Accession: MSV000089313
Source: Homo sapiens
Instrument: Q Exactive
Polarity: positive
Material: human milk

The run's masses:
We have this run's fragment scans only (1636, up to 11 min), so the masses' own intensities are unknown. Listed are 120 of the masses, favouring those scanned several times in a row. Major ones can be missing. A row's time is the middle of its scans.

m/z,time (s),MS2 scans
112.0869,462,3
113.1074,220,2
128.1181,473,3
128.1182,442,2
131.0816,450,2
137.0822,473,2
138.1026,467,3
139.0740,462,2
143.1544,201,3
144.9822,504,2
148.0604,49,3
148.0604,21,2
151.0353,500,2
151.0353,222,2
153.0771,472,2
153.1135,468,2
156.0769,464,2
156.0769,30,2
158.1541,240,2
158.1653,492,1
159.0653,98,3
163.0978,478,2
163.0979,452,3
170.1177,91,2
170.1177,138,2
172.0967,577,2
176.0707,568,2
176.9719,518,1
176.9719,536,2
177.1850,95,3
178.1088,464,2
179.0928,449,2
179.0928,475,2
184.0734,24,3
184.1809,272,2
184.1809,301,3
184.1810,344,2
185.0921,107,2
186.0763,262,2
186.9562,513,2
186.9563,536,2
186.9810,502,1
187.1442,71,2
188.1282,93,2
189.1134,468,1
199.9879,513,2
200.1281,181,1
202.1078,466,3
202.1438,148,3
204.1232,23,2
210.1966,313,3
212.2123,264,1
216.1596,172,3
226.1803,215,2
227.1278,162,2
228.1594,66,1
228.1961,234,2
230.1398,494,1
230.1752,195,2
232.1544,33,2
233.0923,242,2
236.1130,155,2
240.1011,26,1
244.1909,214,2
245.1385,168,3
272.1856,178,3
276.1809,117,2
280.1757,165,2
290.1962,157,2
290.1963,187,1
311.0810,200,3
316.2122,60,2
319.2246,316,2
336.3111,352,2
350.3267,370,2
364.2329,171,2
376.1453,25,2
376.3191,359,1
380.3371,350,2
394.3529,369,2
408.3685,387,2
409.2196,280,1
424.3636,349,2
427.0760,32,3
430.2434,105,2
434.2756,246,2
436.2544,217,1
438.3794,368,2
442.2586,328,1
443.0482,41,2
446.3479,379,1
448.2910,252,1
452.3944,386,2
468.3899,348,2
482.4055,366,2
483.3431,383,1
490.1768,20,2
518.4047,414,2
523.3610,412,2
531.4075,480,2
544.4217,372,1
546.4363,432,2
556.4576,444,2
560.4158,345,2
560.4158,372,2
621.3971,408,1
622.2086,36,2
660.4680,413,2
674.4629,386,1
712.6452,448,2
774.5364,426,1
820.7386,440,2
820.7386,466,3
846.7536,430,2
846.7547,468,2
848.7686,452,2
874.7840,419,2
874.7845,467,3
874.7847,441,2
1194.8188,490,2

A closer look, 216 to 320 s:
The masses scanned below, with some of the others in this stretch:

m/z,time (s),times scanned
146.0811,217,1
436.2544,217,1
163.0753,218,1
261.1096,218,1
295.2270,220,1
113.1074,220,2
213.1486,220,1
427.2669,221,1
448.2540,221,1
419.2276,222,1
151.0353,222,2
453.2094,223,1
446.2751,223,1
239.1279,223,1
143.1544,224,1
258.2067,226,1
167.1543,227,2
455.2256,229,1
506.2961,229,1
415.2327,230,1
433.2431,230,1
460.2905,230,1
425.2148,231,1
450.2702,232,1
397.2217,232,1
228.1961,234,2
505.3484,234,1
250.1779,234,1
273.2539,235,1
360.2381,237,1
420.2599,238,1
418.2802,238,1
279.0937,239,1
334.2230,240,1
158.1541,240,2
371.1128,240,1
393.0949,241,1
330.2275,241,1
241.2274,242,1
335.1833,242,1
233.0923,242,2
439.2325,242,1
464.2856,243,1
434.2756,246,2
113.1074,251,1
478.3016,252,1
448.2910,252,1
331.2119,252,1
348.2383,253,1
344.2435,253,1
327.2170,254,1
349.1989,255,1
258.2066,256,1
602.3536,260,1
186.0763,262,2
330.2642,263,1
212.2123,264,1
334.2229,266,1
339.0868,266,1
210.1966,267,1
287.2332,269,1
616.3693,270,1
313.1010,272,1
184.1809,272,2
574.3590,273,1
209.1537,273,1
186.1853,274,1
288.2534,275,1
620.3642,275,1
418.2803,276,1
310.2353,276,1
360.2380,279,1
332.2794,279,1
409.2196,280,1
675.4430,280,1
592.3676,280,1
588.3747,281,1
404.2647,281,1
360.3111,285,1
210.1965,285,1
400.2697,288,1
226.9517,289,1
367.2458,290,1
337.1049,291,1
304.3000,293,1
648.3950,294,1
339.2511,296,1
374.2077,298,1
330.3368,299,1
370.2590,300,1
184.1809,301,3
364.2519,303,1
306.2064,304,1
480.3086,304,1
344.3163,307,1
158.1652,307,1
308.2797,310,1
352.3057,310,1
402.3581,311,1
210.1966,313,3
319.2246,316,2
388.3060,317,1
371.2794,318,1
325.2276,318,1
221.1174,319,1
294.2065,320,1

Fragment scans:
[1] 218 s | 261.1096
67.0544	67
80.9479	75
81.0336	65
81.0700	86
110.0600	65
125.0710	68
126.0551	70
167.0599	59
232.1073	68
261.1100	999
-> Tentative composition C13H18NaO4+. This ion alone may not settle the call.

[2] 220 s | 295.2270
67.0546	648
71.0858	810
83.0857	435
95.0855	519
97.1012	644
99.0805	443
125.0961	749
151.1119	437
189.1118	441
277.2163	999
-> Ion formula C18H31O3+; adduct and structure open. (p = 0.99).
Peak assignments: 277.2163: C18H29O2+ (H2O lost); 151.1119: C10H15O+; 125.0961: C8H13O+; 99.0805: C6H11O+; 97.1012: C7H13+; 95.0855: C7H11+; 83.0857: C6H11+; 71.0858: C5H11+; 67.0546: C5H7+

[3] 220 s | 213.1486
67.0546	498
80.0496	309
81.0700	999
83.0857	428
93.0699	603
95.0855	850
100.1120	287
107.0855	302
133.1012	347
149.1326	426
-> Formula only (level 4): ion C12H21O3+; adduct uncertain.
Peak assignments: 149.1326: C11H17+ (CH2O2 + H2O lost); 133.1012: C10H13+; 107.0855: C8H11+; 95.0855: C7H11+; 93.0699: C7H9+; 83.0857: C6H11+; 81.0700: C6H9+; 67.0546: C5H7+

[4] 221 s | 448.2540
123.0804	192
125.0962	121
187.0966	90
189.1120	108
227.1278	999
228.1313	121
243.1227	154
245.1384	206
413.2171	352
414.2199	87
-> Tentative composition C21H38NO9+.
Peak assignments: 413.2171: C21H33O8+ (H2O + NH3 lost); 245.1384: C12H21O5+; 243.1227: C12H19O5+; 227.1278: C12H19O4+; 189.1120: C9H17O4+; 187.0966: C9H15O4+; 125.0962: C8H13O+; 123.0804: C8H11O+

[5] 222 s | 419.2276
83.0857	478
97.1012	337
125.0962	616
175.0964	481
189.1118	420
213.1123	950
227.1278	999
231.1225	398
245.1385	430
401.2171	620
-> Tentative composition C20H35O9+.
Peak assignments: 401.2171: C20H33O8+ (H2O lost); 245.1385: C12H21O5+; 231.1225: C11H19O5+; 227.1278: C12H19O4+; 213.1123: C11H17O4+; 189.1118: C9H17O4+; 175.0964: C8H15O4+; 125.0962: C8H13O+; 97.1012: C7H13+; 83.0857: C6H11+

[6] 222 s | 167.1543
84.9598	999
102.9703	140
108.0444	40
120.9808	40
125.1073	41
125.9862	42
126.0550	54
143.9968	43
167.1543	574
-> Tentative composition C10H19N2+. This ion alone may not settle the call. Some main peaks are unassigned, so the spectrum may be mixed.

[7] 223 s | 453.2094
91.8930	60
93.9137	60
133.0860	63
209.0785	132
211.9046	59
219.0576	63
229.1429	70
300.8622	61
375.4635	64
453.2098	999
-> Tentative composition C21H34NaO9+. A better scan would help confirm this.

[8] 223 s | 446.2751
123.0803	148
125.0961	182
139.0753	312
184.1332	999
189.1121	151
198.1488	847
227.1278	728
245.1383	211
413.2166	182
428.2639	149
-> Ion formula C22H40NO8+; adduct and structure open. (p = 0.99).
Peak assignments: 428.2639: C22H38NO7+ (H2O lost); 245.1383: C12H21O5+; 227.1278: C12H19O4+; 198.1488: C11H20NO2+; 189.1121: C9H17O4+; 184.1332: C10H18NO2+; 139.0753: C8H11O2+; 125.0961: C8H13O+; 123.0803: C8H11O+

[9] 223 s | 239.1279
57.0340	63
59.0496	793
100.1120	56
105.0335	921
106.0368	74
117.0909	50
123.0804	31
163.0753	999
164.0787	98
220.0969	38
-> C13H19O4+; most likely C13H18O4 as [M+H]+. No structure assigned. (p = 0.98).
Ranked candidates for C13H18O4 [M+H]+: 0.05 1-(1-hydroxypropan-2-yloxy)propan-2-yl benzoate, CC(CO)OCC(C)OC(=O)c1ccccc1; 0.04 3-(3-hydroxypropoxy)propyl benzoate, O=C(OCCCOCCCO)c1ccccc1; 0.03 1-(2-hydroxypropoxy)propan-2-yl benzoate, CC(O)COCC(C)OC(=O)c1ccccc1; 0.88 none of these
Peak assignments: 163.0753: C10H11O2+ (C3H8O2 lost); 117.0909: C6H13O2+; 105.0335: C7H5O+; 59.0496: C3H7O+; 57.0340: C3H5O+

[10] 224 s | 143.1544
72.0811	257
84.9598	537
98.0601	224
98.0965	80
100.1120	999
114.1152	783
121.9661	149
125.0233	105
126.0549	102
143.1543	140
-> C8H19N2+; most likely C8H18N2 as [M+H]+. No structure assigned. (p = 0.80).
Peak assignments: 143.1543: C8H19N2+ precursor; 100.1120: C6H14N+ (C2H5N lost); 98.0965: C6H12N+ (C2H7N lost); 72.0811: C4H10N+ (C4H9N lost)

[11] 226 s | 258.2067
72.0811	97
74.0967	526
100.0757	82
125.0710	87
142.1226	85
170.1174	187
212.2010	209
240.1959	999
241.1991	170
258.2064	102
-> Tentatively 10-(diethylamino)-10-oxodecanoic acid, CCN(CC)C(=O)CCCCCCCCC(=O)O (C14H27NO3, [M+H]+). (p = 0.50).
Ranked candidates for C14H27NO3 [M+H]+: 0.50 10-(diethylamino)-10-oxodecanoic acid, CCN(CC)C(=O)CCCCCCCCC(=O)O; 0.06 CC(C)CNC(=O)CCCCCCCCC(=O)O (in silico); 0.05 9-oxo-9-(pentylamino)nonanoic acid, CCCCCNC(=O)CCCCCCCC(=O)O; 0.04 10-(butylamino)-10-oxodecanoic acid, CCCCNC(=O)CCCCCCCCC(=O)O; 0.35 none of these
Peak assignments: 258.2064: C14H28NO3+ precursor; 240.1959: C14H26NO2+ (H2O lost); 212.2010: C13H26NO+ (CH2O2 lost); 170.1174: C9H16NO2+ (C5H12O lost); 142.1226: C8H16NO+; 100.0757: C5H10NO+; 74.0967: C4H12N+; 72.0811: C4H10N+

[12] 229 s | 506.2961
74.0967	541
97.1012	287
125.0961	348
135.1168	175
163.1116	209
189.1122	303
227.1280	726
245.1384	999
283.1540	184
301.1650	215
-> Tentative composition C24H44NO10+. (p = 0.88).
Peak assignments: 301.1650: C15H25O6+; 283.1540: C15H23O5+; 245.1384: C12H21O5+; 227.1280: C12H19O4+; 189.1122: C9H17O4+; 163.1116: C11H15O+; 135.1168: C10H15+; 125.0961: C8H13O+; 97.1012: C7H13+

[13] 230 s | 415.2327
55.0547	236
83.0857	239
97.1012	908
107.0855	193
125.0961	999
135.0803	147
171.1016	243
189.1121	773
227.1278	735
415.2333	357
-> Ion formula C21H35O8+; adduct and structure open. (p = 0.94).
Peak assignments: 415.2333: C21H35O8+ precursor; 227.1278: C12H19O4+; 189.1121: C9H17O4+; 171.1016: C9H15O3+; 135.0803: C9H11O+; 125.0961: C8H13O+; 107.0855: C8H11+; 97.1012: C7H13+; 83.0857: C6H11+; 55.0547: C4H7+

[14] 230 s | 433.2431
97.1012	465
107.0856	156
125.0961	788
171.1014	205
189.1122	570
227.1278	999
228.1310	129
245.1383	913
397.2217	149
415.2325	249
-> Tentative composition C21H37O9+.
Peak assignments: 415.2325: C21H35O8+ (H2O lost); 397.2217: C21H33O7+ (2 H2O lost); 245.1383: C12H21O5+; 227.1278: C12H19O4+; 189.1122: C9H17O4+; 171.1014: C9H15O3+; 125.0961: C8H13O+; 107.0856: C8H11+; 97.1012: C7H13+

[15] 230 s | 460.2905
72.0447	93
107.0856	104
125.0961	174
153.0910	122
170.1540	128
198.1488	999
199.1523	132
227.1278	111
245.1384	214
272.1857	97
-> Ion formula C23H42NO8+; adduct and structure open. (p = 0.99).
Peak assignments: 272.1857: C14H26NO4+; 245.1384: C12H21O5+; 227.1278: C12H19O4+; 198.1488: C11H20NO2+; 170.1540: C10H20NO+; 153.0910: C9H13O2+; 125.0961: C8H13O+; 107.0856: C8H11+; 72.0447: C3H6NO+

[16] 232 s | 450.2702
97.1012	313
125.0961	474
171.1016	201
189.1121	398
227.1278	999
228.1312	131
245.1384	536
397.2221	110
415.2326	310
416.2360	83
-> Tentative composition C21H40NO9+.
Peak assignments: 415.2326: C21H35O8+ (H2O + NH3 lost); 397.2221: C21H33O7+ (2 H2O + NH3 lost); 245.1384: C12H21O5+; 227.1278: C12H19O4+; 189.1121: C9H17O4+; 171.1016: C9H15O3+; 125.0961: C8H13O+; 97.1012: C7H13+

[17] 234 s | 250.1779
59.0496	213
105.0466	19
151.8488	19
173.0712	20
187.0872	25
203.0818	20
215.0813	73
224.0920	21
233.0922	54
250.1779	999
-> [M+Na]+ of C13H25NO2; a weak lead is 13-aminotridec-8-enoic acid, NCCCCC=CCCCCCCC(=O)O or something close to it. This ion alone may not settle the call. (p = 0.62).
Peak assignments: 250.1779: C13H25NNaO2+ precursor; 59.0496: C3H7O+

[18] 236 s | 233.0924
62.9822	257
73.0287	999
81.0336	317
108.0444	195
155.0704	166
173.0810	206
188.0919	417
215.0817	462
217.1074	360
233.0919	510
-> Ion formula C12H13N2O3+; adduct and structure open. (p = 0.94).
Peak assignments: 233.0919: C12H13N2O3+ precursor; 215.0817: C12H11N2O2+ (H2O lost); 155.0704: C8H11O3+ (C4H2N2 lost); 108.0444: C6H6NO+; 81.0336: C5H5O+; 73.0287: C3H5O2+

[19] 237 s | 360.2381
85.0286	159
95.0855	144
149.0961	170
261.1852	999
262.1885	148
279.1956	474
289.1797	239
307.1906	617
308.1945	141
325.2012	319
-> C18H34NO6+; most likely C18H30O6 as [M+NH4]+. No structure assigned. (p = 0.96).
Peak assignments: 325.2012: C18H29O5+ (H2O + NH3 lost); 307.1906: C18H27O4+ (2 H2O + NH3 lost); 289.1797: C18H25O3+; 279.1956: C17H27O3+; 261.1852: C17H25O2+; 149.0961: C10H13O+; 95.0855: C7H11+; 85.0286: C4H5O2+

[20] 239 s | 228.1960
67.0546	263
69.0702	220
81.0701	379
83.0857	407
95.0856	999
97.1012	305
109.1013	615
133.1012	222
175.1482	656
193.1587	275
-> Appears at about the same time as scan 17, and together they fit one molecule, C13H25NO2, as [M+Na]+ there and [M+H]+ here. The ion is then C13H26NO2+.
Peak assignments: 193.1587: C13H21O+ (H2O + NH3 lost); 175.1482: C13H19+ (2 H2O + NH3 lost); 133.1012: C10H13+; 109.1013: C8H13+; 97.1012: C7H13+; 95.0856: C7H11+; 83.0857: C6H11+; 81.0701: C6H9+; 69.0702: C5H9+; 67.0546: C5H7+

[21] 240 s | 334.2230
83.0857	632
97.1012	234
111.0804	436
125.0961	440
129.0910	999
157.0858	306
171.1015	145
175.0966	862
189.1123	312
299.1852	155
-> C16H32NO6+; most likely C16H28O6 as [M+NH4]+. No structure assigned. (p = 0.97).
Peak assignments: 299.1852: C16H27O5+ (H2O + NH3 lost); 189.1123: C9H17O4+; 175.0966: C8H15O4+; 171.1015: C9H15O3+; 157.0858: C8H13O3+; 129.0910: C7H13O2+; 125.0961: C8H13O+; 111.0804: C7H11O+; 97.1012: C7H13+; 83.0857: C6H11+

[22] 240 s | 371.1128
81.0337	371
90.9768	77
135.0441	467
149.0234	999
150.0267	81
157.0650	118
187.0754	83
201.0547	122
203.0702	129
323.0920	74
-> C20H19O7+; most likely C20H18O7 as [M+H]+. No structure assigned. (p = 0.91).
Ranked candidates for C20H18O7 [M+H]+: 0.15 Sesaminone, O=C(c1ccc2c(c1)OCO2)C1COC(c2ccc3c(c2)OCO3)C1CO; 0.09 4-Hydroxysesamin, OC1OC(c2ccc3c(c2)OCO3)C2COC(c3ccc4c(c3)OCO4)C12; 0.07 paulownin, OC12COC(c3ccc4c(c3)OCO4)C1COC2c1ccc2c(c1)OCO2; 0.03 OC1OCC2C(c3ccc4c(c3)OCO4)OC(c3ccc4c(c3)OCO4)C12; 0.03 OC1(c2ccc3c(c2)OCO3)OCC2C(c3ccc4c(c3)OCO4)OCC21 (in silico); 0.63 none of these
Peak assignments: 323.0920: C19H15O5+ (CH4O2 lost); 203.0702: C12H11O3+; 201.0547: C12H9O3+; 187.0754: C12H11O2+; 157.0650: C11H9O+; 149.0234: C8H5O3+; 135.0441: C8H7O2+; 81.0337: C5H5O+

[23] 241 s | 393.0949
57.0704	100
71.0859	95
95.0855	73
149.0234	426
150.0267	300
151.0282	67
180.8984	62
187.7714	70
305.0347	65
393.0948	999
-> Comes out with scan 22, and together they fit one molecule, C20H18O7, as [M+H]+ there and [M+Na]+ here. The ion is then C20H18NaO7+.

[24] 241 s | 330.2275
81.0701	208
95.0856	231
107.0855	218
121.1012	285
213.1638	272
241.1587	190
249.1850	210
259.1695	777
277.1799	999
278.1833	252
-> C17H32NO5+; most likely C17H28O5 as [M+NH4]+. No structure assigned. (p = 0.89).
Peak assignments: 277.1799: C17H25O3+ (2 H2O + NH3 lost); 259.1695: C17H23O2+; 249.1850: C16H25O2+; 241.1587: C17H21O+; 213.1638: C16H21+; 121.1012: C9H13+; 107.0855: C8H11+; 95.0856: C7H11+; 81.0701: C6H9+

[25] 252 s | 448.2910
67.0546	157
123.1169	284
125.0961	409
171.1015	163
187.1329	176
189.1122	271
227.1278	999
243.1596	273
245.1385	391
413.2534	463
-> Tentative composition C22H42NO8+.
Peak assignments: 413.2534: C22H37O7+ (H2O + NH3 lost); 245.1385: C12H21O5+; 243.1596: C13H23O4+; 227.1278: C12H19O4+; 189.1122: C9H17O4+; 187.1329: C10H19O3+; 171.1015: C9H15O3+; 125.0961: C8H13O+; 123.1169: C9H15+; 67.0546: C5H7+

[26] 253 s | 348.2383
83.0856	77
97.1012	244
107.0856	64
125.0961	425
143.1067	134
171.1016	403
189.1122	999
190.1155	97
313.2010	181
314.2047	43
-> C17H34NO6+; most likely C17H30O6 as [M+NH4]+. No structure assigned. (p = 0.98). Class: Fatty Acyls.
Peak assignments: 313.2010: C17H29O5+ (H2O + NH3 lost); 189.1122: C9H17O4+; 171.1016: C9H15O3+; 143.1067: C8H15O2+; 125.0961: C8H13O+; 107.0856: C8H11+; 97.1012: C7H13+; 83.0856: C6H11+

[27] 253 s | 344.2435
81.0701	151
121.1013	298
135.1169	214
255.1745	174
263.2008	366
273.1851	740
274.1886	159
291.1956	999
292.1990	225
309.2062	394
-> C18H34NO5+; most likely C18H30O5 as [M+NH4]+. No structure assigned. (p = 0.99).
Peak assignments: 309.2062: C18H29O4+ (H2O + NH3 lost); 291.1956: C18H27O3+ (2 H2O + NH3 lost); 273.1851: C18H25O2+; 263.2008: C17H27O2+; 255.1745: C18H23O+; 135.1169: C10H15+; 121.1013: C9H13+; 81.0701: C6H9+

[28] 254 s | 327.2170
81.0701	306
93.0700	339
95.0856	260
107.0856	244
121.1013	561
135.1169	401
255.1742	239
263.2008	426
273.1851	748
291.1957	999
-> Comes out with scan 27, and together they fit one molecule, C18H30O5, as [M+NH4]+ there and [M+H]+ here. So this ion is probably C18H31O5+.
Peak assignments: 291.1957: C18H27O3+ (2 H2O lost); 273.1851: C18H25O2+ (3 H2O lost); 255.1742: C18H23O+; 135.1169: C10H15+; 121.1013: C9H13+; 107.0856: C8H11+; 95.0856: C7H11+; 93.0700: C7H9+; 81.0701: C6H9+

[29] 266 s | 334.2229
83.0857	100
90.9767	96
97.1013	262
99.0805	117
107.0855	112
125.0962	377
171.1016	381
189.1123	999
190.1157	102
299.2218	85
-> Tentative composition C16H32NO6+. The call may need more than this one scan. (p = 0.66).
Peak assignments: 189.1123: C9H17O4+; 171.1016: C9H15O3+; 125.0962: C8H13O+; 107.0855: C8H11+; 99.0805: C6H11O+; 97.1013: C7H13+; 83.0857: C6H11+

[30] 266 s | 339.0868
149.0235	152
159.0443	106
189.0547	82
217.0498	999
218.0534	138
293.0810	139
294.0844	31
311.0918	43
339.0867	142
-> Ion formula C19H15O6+; adduct and structure open. (p = 1.00).
Peak assignments: 339.0867: C19H15O6+ precursor; 311.0918: C18H15O5+ (CO lost); 293.0810: C18H13O4+ (CH2O2 lost); 217.0498: C12H9O4+; 189.0547: C11H9O3+; 159.0443: C10H7O2+; 149.0235: C8H5O3+

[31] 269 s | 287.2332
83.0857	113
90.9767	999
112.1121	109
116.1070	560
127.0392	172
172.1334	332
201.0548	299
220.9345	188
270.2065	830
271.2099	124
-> Tentative composition C15H31N2O3+. (p = 0.63).
Peak assignments: 270.2065: C15H28NO3+ (NH3 lost); 172.1334: C9H18NO2+; 127.0392: C6H7O3+; 116.1070: C6H14NO+; 112.1121: C7H14N+; 83.0857: C6H11+

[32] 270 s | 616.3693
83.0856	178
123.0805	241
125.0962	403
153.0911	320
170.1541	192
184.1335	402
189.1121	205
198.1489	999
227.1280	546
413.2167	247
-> Tentative composition C31H54NO11+. (p = 0.64).
Peak assignments: 413.2167: C21H33O8+; 227.1280: C12H19O4+; 198.1489: C11H20NO2+; 189.1121: C9H17O4+; 184.1335: C10H18NO2+; 170.1541: C10H20NO+; 153.0911: C9H13O2+; 125.0962: C8H13O+; 123.0805: C8H11O+; 83.0856: C6H11+

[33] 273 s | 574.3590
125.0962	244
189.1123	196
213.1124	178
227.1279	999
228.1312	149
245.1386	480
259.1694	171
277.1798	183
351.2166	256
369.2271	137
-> Tentative composition C29H52NO10+. (p = 0.83).
Peak assignments: 369.2271: C20H33O6+; 351.2166: C20H31O5+; 277.1798: C17H25O3+; 259.1694: C17H23O2+; 245.1386: C12H21O5+; 227.1279: C12H19O4+; 213.1124: C11H17O4+; 189.1123: C9H17O4+; 125.0962: C8H13O+

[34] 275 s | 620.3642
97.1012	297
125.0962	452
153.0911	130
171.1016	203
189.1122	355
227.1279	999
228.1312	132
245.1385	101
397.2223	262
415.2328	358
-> Tentative composition C30H54NO12+.
Peak assignments: 415.2328: C21H35O8+; 397.2223: C21H33O7+; 245.1385: C12H21O5+; 227.1279: C12H19O4+; 189.1122: C9H17O4+; 171.1016: C9H15O3+; 153.0911: C9H13O2+; 125.0962: C8H13O+; 97.1012: C7H13+

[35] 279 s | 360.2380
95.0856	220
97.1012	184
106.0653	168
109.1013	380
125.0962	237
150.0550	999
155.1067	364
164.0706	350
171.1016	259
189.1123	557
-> Tentative composition C18H34NO6+. (p = 0.60).
Peak assignments: 189.1123: C9H17O4+; 171.1016: C9H15O3+; 164.0706: C9H10NO2+; 155.1067: C9H15O2+; 150.0550: C8H8NO2+; 125.0962: C8H13O+; 109.1013: C8H13+; 106.0653: C7H8N+; 97.1012: C7H13+; 95.0856: C7H11+

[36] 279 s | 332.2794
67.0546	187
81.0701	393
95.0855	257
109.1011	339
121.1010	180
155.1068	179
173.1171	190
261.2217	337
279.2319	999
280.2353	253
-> C18H38NO4+; most likely C18H34O4 as [M+NH4]+. No structure assigned. (p = 0.91). Class: Fatty Acyls.
Peak assignments: 279.2319: C18H31O2+ (2 H2O + NH3 lost); 261.2217: C18H29O+; 173.1171: C9H17O3+; 155.1068: C9H15O2+; 121.1010: C9H13+; 109.1011: C8H13+; 95.0855: C7H11+; 81.0701: C6H9+; 67.0546: C5H7+

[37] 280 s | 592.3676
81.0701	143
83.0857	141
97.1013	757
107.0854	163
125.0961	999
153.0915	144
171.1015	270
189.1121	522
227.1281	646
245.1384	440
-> C29H54NO11+; most likely C29H50O11 as [M+NH4]+. No structure assigned. (p = 0.96).
Peak assignments: 245.1384: C12H21O5+; 227.1281: C12H19O4+; 189.1121: C9H17O4+; 171.1015: C9H15O3+; 153.0915: C9H13O2+; 125.0961: C8H13O+; 107.0854: C8H11+; 97.1013: C7H13+; 83.0857: C6H11+; 81.0701: C6H9+

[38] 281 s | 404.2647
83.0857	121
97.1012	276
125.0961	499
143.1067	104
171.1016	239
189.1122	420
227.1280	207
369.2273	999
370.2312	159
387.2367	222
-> Ion formula C20H38NO7+; adduct and structure open. (p = 0.98).
Peak assignments: 369.2273: C20H33O6+ (H2O + NH3 lost); 227.1280: C12H19O4+; 189.1122: C9H17O4+; 171.1016: C9H15O3+; 143.1067: C8H15O2+; 125.0961: C8H13O+; 97.1012: C7H13+; 83.0857: C6H11+

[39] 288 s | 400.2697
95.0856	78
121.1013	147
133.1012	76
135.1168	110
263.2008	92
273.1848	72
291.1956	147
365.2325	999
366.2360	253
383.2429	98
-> C21H38NO6+; most likely C21H34O6 as [M+NH4]+. No structure assigned. (p = 0.95).
Peak assignments: 383.2429: C21H35O6+ (NH3 lost); 365.2325: C21H33O5+ (H2O + NH3 lost); 291.1956: C18H27O3+; 273.1848: C18H25O2+; 263.2008: C17H27O2+; 135.1168: C10H15+; 133.1012: C10H13+; 121.1013: C9H13+; 95.0856: C7H11+

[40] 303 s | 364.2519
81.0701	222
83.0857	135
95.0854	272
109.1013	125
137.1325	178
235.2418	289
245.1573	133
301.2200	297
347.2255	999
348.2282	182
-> Tentative composition C18H38NO4S+. (p = 0.74).
Peak assignments: 347.2255: C18H35O4S+ (NH3 lost); 301.2200: C17H33O2S+ (CH5NO2 lost); 245.1573: C13H25O2S+; 235.2418: C17H31+; 137.1325: C10H17+; 109.1013: C8H13+; 95.0854: C7H11+; 83.0857: C6H11+; 81.0701: C6H9+

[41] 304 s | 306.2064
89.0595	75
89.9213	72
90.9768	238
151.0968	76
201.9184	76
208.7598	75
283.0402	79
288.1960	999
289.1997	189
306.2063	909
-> C18H28NO3+; most likely C18H27NO3 as [M+H]+. No structure assigned. (p = 0.80).
Ranked candidates for C18H27NO3 [M+H]+: 0.05 COc1cc2c(cc1O)CCN1CC(CC(C)C)C(O)CC21; 0.04 CC(C)CC1CN2CCc3cc(CO)c(O)cc3C2CC1O; 0.04 CC(C)CC1CN2CCc3cc(O)c(CO)cc3C2CC1O; 0.87 none of these
Peak assignments: 306.2063: C18H28NO3+ precursor; 288.1960: C18H26NO2+ (H2O lost)

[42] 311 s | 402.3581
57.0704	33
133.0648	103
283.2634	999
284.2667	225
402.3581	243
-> Ion formula C23H48NO4+; adduct and structure open. (p = 0.98).
Peak assignments: 402.3581: C23H48NO4+ precursor; 283.2634: C18H35O2+; 133.0648: C9H9O+

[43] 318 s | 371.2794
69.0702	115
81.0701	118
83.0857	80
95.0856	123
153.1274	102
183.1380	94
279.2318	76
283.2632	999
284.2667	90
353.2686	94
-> Ion formula C21H39O5+; adduct and structure open. (p = 0.96).
Peak assignments: 353.2686: C21H37O4+ (H2O lost); 283.2632: C18H35O2+ (C3H4O3 lost); 279.2318: C18H31O2+ (C3H8O3 lost); 183.1380: C11H19O2+; 153.1274: C10H17O+; 95.0856: C7H11+; 83.0857: C6H11+; 81.0701: C6H9+; 69.0702: C5H9+

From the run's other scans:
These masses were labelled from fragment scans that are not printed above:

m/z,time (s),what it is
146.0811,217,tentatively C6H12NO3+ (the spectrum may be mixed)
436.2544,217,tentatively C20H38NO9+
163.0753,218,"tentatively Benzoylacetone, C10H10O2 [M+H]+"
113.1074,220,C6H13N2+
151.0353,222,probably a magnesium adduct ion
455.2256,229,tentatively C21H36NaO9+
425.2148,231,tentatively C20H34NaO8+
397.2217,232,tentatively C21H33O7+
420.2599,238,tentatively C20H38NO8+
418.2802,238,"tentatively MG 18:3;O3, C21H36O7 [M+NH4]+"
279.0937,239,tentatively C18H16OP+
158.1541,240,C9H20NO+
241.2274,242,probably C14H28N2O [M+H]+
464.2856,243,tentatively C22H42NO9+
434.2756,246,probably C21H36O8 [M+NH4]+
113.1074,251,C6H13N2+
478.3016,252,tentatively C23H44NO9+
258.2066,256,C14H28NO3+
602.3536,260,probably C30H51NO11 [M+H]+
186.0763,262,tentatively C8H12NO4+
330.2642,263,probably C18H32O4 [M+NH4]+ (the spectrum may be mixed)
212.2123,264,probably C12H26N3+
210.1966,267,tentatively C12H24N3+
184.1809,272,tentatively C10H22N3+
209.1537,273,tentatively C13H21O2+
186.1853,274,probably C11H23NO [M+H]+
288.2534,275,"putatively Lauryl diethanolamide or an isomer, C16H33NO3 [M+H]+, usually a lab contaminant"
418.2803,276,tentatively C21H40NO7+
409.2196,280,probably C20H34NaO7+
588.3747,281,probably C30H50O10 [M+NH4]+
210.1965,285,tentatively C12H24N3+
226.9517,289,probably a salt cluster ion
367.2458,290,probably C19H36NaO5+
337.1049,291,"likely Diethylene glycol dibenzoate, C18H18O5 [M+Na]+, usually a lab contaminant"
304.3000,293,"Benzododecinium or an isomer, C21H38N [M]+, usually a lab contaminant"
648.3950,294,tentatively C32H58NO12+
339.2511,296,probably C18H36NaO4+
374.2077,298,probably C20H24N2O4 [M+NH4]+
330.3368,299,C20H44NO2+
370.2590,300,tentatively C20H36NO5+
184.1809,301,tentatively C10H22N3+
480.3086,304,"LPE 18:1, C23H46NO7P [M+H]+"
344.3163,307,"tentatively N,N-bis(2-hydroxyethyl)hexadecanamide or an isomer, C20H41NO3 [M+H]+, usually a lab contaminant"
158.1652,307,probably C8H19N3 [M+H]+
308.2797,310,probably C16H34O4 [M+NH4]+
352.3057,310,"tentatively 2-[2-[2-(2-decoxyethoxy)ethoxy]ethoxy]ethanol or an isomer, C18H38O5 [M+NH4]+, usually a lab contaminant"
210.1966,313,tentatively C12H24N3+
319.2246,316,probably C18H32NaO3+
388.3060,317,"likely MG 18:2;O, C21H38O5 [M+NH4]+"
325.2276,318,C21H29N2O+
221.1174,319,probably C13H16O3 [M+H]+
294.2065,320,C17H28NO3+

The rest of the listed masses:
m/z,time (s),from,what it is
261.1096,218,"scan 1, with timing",probably [M+Na]+ of the molecule that gives 239.1279 (C13H18O4)
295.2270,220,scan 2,C18H31O3+
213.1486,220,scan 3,C12H21O3+
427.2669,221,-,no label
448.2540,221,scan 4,tentatively C21H38NO9+
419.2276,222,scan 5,tentatively C20H35O9+
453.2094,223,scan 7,tentatively C21H34NaO9+
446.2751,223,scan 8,C22H40NO8+
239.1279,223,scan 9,probably C13H18O4 [M+H]+
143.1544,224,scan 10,probably C8H18N2 [M+H]+
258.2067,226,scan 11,"tentatively 10-(diethylamino)-10-oxodecanoic acid, C14H27NO3 [M+H]+"
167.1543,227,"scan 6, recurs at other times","tentatively C10H19N2+ (the spectrum may be mixed) (perhaps background, or a peak's tail)"
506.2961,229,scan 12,tentatively C24H44NO10+
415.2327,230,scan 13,C21H35O8+
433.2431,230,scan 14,tentatively C21H37O9+
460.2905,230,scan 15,C23H42NO8+
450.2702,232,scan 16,tentatively C21H40NO9+
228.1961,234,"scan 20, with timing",probably [M+H]+ of the molecule that gives 250.1779 (tentatively 13-aminotridec-8-enoic acid or an isomer)
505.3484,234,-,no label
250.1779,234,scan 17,"tentatively 13-aminotridec-8-enoic acid or an isomer, C13H25NO2 [M+Na]+"
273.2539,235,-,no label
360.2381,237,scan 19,probably C18H30O6 [M+NH4]+
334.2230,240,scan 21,probably C16H28O6 [M+NH4]+
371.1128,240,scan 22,probably C20H18O7 [M+H]+
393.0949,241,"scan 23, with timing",probably [M+Na]+ of the molecule that gives 371.1128 (C20H18O7)
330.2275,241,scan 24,probably C17H28O5 [M+NH4]+
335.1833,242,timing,probably [M+Na]+ of the molecule that gives 330.2275 (C17H28O5)
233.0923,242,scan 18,C12H13N2O3+
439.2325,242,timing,probably [M+Na]+ of the molecule that gives 434.2756 (C21H36O8)
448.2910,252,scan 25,tentatively C22H42NO8+
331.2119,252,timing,probably [M+H]+ of the molecule that gives 348.2383 (C17H30O6)
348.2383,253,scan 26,probably C17H30O6 [M+NH4]+
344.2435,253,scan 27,probably C18H30O5 [M+NH4]+
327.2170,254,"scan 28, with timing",probably [M+H]+ of the molecule that gives 344.2435 (C18H30O5)
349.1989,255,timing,probably [M+Na]+ of the molecule that gives 344.2435 (C18H30O5)
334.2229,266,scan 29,tentatively C16H32NO6+
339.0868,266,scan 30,C19H15O6+
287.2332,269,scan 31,tentatively C15H31N2O3+
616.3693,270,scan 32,tentatively C31H54NO11+
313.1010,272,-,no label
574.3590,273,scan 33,tentatively C29H52NO10+
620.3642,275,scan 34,tentatively C30H54NO12+
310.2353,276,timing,"probably [M+Na]+ of the molecule that gives 288.2534 (putatively Lauryl diethanolamide or an isomer), usually a lab contaminant"
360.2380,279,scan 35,tentatively C18H34NO6+
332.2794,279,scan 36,probably C18H34O4 [M+NH4]+
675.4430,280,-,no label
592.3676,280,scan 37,probably C29H50O11 [M+NH4]+
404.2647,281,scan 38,C20H38NO7+
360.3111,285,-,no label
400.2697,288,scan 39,probably C21H34O6 [M+NH4]+
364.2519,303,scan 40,tentatively C18H38NO4S+
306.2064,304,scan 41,probably C18H27NO3 [M+H]+
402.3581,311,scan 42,C23H48NO4+
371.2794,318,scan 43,C21H39O5+

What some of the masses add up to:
- At 223 s, 2 masses probably come from one molecule, C13H18O4: 239.1279 [M+H]+ and 261.1096 [M+Na]+.
- At 234 s, 2 masses probably come from one molecule, tentatively 13-aminotridec-8-enoic acid or an isomer (C13H25NO2): 250.1779 [M+Na]+ and 228.1961 [M+H]+.
- At 240 s, 2 masses probably come from one molecule, C20H18O7: 371.1128 [M+H]+ and 393.0949 [M+Na]+.
- At 241 s, 2 masses probably come from one molecule, C17H28O5: 330.2275 [M+NH4]+ and 335.1833 [M+Na]+.
- At 246 s, 2 masses probably come from one molecule, C21H36O8: 434.2756 [M+NH4]+ and 439.2325 [M+Na]+.
- At 253 s, 2 masses probably come from one molecule, C17H30O6: 348.2383 [M+NH4]+ and 331.2119 [M+H]+.
- At 253 s, 3 masses probably come from one molecule, C18H30O5: 344.2435 [M+NH4]+, 327.2170 [M+H]+ and 349.1989 [M+Na]+.
- At 275 s, 2 masses probably come from one molecule, putatively Lauryl diethanolamide or an isomer (C16H33NO3), usually a lab contaminant: 288.2534 [M+H]+ and 310.2353 [M+Na]+.